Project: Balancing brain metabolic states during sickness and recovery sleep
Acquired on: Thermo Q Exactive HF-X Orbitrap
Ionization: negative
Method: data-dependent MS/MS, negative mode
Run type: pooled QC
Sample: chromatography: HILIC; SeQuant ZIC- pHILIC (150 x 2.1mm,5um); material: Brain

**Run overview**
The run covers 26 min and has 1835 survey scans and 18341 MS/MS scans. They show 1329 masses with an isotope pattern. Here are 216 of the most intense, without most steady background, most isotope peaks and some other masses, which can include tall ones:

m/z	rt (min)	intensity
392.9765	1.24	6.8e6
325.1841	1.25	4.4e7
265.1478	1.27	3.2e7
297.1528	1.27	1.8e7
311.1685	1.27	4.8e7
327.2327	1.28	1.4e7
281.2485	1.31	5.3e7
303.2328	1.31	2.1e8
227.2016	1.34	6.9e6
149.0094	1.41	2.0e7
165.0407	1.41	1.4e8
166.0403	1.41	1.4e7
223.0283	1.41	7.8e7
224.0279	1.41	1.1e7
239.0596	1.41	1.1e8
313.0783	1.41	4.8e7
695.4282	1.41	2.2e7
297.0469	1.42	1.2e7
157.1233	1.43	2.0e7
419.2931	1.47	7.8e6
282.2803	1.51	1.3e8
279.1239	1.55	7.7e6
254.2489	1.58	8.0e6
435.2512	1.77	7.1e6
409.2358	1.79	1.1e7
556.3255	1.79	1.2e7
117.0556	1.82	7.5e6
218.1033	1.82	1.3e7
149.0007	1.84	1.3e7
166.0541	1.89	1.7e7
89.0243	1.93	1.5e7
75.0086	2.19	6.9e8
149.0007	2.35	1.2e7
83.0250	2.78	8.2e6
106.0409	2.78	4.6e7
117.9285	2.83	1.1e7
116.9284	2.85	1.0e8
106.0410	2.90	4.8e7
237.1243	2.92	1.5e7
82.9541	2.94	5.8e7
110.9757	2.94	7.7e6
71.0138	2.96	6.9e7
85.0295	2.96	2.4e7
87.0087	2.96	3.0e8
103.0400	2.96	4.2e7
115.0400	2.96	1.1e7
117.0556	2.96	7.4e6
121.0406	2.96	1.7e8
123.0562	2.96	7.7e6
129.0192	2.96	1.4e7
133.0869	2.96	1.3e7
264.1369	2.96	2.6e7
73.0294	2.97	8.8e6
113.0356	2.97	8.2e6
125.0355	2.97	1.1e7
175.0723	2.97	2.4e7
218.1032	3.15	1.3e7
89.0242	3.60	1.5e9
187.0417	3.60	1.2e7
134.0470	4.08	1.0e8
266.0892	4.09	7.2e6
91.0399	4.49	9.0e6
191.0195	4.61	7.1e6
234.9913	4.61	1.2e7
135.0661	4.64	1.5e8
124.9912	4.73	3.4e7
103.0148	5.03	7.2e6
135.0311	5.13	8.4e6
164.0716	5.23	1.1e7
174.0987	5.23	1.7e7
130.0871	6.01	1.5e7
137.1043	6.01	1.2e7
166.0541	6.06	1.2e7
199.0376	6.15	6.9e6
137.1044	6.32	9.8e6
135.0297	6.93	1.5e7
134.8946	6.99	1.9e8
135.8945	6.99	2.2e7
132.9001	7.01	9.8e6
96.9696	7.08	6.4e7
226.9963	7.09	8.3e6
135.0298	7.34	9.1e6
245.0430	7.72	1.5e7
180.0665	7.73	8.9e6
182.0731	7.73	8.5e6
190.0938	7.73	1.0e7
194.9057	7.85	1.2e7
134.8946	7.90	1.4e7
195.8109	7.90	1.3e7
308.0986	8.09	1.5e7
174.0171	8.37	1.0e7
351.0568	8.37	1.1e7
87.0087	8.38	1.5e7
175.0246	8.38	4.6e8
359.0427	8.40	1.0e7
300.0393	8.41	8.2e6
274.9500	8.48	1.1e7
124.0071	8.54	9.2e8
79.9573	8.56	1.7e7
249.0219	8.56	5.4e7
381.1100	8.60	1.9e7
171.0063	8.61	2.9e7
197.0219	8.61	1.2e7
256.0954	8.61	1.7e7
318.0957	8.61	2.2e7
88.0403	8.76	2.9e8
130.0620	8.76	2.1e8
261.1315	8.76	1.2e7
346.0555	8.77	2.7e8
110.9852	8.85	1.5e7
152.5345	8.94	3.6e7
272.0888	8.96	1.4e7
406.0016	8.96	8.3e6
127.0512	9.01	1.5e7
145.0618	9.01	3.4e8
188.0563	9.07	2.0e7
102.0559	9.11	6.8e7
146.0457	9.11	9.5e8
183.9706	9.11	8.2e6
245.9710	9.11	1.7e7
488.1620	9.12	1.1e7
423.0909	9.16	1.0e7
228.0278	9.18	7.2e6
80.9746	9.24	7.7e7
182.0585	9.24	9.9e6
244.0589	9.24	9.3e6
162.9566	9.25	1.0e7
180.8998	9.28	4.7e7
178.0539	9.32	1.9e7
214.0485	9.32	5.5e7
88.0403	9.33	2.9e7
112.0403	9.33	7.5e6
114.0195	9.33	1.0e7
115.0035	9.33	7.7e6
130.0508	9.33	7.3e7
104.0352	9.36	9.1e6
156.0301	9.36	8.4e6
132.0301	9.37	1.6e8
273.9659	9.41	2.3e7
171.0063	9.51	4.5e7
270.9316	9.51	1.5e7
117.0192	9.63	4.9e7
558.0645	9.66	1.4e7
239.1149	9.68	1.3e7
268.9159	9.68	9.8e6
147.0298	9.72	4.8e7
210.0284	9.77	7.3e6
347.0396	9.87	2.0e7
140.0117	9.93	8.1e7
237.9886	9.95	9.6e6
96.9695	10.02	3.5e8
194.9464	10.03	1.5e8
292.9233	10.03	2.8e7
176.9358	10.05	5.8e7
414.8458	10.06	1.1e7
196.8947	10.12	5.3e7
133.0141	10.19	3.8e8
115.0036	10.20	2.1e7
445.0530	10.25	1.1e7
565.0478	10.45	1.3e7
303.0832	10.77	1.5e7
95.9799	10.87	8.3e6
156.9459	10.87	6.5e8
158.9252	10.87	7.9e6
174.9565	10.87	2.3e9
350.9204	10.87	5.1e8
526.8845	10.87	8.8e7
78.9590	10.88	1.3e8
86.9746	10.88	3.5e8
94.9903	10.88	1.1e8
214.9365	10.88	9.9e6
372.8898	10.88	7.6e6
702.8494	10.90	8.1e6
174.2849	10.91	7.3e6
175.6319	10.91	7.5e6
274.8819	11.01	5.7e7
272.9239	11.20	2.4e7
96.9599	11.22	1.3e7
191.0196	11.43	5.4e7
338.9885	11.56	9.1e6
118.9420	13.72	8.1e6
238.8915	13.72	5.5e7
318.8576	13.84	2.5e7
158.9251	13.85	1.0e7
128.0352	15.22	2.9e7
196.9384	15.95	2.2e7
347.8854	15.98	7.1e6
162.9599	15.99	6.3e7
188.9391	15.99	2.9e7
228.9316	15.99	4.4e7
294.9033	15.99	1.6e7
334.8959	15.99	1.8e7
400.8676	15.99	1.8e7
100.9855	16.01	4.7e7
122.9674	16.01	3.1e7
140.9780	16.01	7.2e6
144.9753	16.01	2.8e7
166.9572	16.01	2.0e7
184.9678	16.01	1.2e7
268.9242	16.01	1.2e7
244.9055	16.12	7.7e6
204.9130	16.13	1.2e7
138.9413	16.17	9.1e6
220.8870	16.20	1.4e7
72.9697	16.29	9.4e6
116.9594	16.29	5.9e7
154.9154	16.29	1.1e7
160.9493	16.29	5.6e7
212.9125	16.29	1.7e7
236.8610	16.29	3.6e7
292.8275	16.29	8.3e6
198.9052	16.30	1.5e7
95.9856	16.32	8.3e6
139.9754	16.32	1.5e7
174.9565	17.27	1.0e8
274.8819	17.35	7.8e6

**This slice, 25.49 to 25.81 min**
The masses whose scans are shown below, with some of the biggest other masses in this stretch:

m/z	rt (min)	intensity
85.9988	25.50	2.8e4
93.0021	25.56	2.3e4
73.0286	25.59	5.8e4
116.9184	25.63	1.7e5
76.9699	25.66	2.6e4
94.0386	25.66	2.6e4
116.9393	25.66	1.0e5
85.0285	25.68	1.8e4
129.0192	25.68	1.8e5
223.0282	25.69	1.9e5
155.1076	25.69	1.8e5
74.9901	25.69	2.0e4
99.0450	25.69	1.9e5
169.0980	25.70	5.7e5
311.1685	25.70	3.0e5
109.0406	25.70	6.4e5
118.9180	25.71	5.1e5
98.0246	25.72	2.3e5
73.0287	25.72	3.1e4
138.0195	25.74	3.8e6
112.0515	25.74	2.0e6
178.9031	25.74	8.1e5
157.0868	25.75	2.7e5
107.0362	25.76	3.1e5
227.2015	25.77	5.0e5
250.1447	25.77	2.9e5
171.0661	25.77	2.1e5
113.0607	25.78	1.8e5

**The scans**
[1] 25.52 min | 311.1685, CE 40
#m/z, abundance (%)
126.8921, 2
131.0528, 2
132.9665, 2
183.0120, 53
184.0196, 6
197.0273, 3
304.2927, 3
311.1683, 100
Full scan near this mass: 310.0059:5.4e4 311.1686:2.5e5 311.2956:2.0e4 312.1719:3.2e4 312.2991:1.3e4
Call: Composition C17H27O3S-; not identified further. Estimated probability 1.00.
Peaks:
311.1683 = precursor
197.0273 = C9H9O3S-
184.0196 = C8H8O3S-•
183.0120 = C8H7O3S-
131.0528 = C6H11OS-

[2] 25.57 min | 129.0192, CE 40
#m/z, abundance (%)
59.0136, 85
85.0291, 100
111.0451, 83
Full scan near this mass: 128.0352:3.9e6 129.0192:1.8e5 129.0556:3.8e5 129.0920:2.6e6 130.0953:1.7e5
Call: Composition C5H5O4-; not identified further. Estimated probability 1.00.
Peaks:
85.0291 = C4H5O2-
59.0136 = C2H3O2-

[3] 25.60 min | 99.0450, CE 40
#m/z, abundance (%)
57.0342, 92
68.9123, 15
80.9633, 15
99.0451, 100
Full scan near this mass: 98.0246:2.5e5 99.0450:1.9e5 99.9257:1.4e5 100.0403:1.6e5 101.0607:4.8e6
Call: Likely formula C5H8O2 ([M-H]-, ion C5H7O2-). Estimated probability 0.91.
Structure candidates for C5H8O2 [M-H]-, most likely first:
4-hydroxy-3-penten-2-one, CC(=O)C=C(C)O 15%
Acetylacetone, CC(=O)CC(C)=O 7%
CCC(=O)C(C)=O 4%
something else 74%
Peaks:
99.0451 = precursor
57.0342 = C3H5O-

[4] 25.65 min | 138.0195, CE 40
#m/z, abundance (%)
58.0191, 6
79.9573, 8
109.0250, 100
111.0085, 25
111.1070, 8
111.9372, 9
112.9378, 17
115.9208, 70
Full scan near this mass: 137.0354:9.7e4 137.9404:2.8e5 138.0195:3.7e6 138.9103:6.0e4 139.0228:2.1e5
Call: Likely formula C6H5NO3 ([M-H]-, ion C6H4NO3-). Some main peaks are unassigned, so the spectrum may be mixed.

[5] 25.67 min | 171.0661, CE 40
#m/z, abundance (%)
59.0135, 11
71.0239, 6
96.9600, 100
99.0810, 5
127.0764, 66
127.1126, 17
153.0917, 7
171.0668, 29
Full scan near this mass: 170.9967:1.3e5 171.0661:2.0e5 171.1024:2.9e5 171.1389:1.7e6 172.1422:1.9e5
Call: Composition C8H11O4-; not identified further. The spectrum may be mixed.

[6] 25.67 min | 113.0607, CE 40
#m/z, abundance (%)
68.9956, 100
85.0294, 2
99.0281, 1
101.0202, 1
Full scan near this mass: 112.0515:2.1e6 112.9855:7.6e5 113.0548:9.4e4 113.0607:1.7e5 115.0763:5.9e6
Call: Likely formula C6H10O2 ([M-H]-, ion C6H9O2-). Some main peaks are unassigned, so the spectrum may be mixed. The spectrum may be mixed.

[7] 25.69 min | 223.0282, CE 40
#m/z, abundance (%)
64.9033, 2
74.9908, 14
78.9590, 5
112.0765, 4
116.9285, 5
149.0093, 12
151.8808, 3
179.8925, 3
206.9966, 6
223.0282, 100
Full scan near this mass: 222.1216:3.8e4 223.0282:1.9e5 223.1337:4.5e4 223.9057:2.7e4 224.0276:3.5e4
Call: Tentative formulas, best first: C7H11O6S- 0.62. The first would be C7H12O6S as [M-H]-. If C7H11O6S-: fragments: 206.9966 C6H7O6S-, 149.0093 C4H5O6-, 74.9908 C2H3OS-. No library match.

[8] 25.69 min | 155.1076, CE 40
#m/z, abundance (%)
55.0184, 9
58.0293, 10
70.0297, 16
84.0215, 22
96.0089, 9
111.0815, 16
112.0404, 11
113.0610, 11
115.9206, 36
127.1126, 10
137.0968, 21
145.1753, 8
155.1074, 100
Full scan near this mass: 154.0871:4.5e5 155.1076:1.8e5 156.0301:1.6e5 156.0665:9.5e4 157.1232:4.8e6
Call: Likely formula C9H16O2 ([M-H]-, ion C9H15O2-). The spectrum may be mixed.

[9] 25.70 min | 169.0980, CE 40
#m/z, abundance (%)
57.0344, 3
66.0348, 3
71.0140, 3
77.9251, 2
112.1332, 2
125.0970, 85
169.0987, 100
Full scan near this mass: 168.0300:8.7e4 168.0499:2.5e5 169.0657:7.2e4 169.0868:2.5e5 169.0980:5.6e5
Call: Composition C8H13N2O2-; not identified further.

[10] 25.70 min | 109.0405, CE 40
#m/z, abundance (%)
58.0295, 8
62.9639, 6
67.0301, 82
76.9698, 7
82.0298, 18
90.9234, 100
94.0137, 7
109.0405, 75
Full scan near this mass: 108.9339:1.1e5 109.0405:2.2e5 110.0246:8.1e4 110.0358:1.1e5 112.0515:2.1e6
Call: Likely formula C5H6N2O ([M-H]-, ion C5H5N2O-). Estimated probability 0.99.
Peaks:
109.0405 = precursor
82.0298 = C4H4NO-
67.0301 = C3H3N2-

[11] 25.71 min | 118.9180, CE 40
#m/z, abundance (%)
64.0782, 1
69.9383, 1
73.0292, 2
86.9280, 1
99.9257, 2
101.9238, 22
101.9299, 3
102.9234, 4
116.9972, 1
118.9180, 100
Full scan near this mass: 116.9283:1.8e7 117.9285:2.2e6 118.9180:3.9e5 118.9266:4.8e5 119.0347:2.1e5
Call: Likely inorganic or metal-containing ion. Estimated probability 0.80. The spectrum may be mixed.

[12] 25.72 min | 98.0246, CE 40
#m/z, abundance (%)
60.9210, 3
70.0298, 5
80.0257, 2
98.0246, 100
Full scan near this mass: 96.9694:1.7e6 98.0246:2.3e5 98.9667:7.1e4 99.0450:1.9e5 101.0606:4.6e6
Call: Composition C4H4NO2-; not identified further.

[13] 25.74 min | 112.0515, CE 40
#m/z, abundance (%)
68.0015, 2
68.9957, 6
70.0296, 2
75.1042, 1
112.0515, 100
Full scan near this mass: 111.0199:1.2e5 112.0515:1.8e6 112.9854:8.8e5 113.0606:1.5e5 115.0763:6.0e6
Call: Composition C4H6N3O-; not identified further.

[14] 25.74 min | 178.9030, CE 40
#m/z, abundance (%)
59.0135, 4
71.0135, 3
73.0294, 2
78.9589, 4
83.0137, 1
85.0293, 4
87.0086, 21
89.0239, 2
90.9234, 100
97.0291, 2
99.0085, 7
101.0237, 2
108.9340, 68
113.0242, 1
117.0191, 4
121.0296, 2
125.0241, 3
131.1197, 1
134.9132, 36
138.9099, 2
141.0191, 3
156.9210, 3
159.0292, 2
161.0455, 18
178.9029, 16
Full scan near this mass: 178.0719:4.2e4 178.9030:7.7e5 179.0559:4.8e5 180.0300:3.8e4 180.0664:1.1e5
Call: Likely inorganic or metal-containing ion. This scan alone may not settle the call. Estimated probability 0.78.

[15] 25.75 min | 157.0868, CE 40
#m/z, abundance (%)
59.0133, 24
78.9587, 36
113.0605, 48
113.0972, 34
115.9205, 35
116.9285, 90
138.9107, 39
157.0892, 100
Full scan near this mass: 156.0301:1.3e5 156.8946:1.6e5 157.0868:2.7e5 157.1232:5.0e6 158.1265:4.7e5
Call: Composition C8H13O3-; not identified further. The spectrum may be mixed.

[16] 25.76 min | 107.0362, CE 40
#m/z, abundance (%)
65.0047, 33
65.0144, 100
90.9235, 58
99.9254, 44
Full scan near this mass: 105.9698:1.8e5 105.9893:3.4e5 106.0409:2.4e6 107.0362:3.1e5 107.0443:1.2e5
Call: Likely formula C4H4N4 ([M-H]-, ion C4H3N4-). The spectrum may be mixed.

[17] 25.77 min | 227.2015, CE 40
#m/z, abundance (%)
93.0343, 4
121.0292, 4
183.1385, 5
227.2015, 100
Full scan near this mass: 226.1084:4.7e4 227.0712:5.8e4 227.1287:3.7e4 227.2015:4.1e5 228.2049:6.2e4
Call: Likely formula C14H28O2 ([M-H]-, ion C14H27O2-).

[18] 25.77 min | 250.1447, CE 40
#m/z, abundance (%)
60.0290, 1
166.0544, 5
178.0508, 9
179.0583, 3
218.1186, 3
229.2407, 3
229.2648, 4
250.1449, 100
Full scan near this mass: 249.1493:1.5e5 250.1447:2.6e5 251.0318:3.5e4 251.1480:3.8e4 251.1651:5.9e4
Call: Best ion formula, uncertain: C14H20NO3-. The call may need more than this one scan. Estimated probability 0.72.
Peaks:
250.1449 = precursor
218.1186 = C13H16NO2-
179.0583 = C9H9NO3-•
178.0508 = C9H8NO3-

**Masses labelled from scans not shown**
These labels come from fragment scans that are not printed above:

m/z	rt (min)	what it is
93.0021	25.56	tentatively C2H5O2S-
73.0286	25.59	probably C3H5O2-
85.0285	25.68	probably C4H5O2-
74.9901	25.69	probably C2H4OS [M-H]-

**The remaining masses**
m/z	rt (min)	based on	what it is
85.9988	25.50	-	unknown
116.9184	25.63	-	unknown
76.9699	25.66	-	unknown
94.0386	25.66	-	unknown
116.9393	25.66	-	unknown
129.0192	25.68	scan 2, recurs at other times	C5H5O4- (perhaps background, or a peak's tail)
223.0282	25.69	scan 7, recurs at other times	unknown (perhaps background, or a peak's tail)
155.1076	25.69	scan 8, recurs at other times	probably C9H16O2 [M-H]- (the spectrum may be mixed) (perhaps background, or a peak's tail)
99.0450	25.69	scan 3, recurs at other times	probably C5H8O2 [M-H]- (perhaps background, or a peak's tail)
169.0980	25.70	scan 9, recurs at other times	probably C8H13N2O2- (perhaps background, or a peak's tail)
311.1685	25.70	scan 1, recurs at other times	C17H27O3S- (perhaps background, or a peak's tail)
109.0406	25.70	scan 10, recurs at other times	probably C5H6N2O [M-H]- (perhaps background, or a peak's tail)
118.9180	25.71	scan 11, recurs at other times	probably an inorganic or metal-containing ion (perhaps background, or a peak's tail)
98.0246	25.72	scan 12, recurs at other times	probably C4H4NO2- (perhaps background, or a peak's tail)
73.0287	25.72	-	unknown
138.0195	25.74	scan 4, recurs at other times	probably C6H5NO3 [M-H]- (the spectrum may be mixed) (perhaps background, or a peak's tail)
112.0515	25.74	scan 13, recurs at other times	probably C4H6N3O- (perhaps background, or a peak's tail)
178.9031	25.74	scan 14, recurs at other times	probably an inorganic or metal-containing ion (perhaps background, or a peak's tail)
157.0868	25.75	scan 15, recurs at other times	probably C8H13O3- (the spectrum may be mixed) (perhaps background, or a peak's tail)
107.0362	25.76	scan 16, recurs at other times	probably C4H4N4 [M-H]- (the spectrum may be mixed) (perhaps background, or a peak's tail)
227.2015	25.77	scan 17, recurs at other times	probably C14H28O2 [M-H]- (perhaps background, or a peak's tail)
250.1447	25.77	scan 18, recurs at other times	tentatively C14H20NO3- (perhaps background, or a peak's tail)
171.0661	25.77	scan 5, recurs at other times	probably C8H11O4- (the spectrum may be mixed) (perhaps background, or a peak's tail)
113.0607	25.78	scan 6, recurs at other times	probably C6H10O2 [M-H]- (the spectrum may be mixed) (perhaps background, or a peak's tail)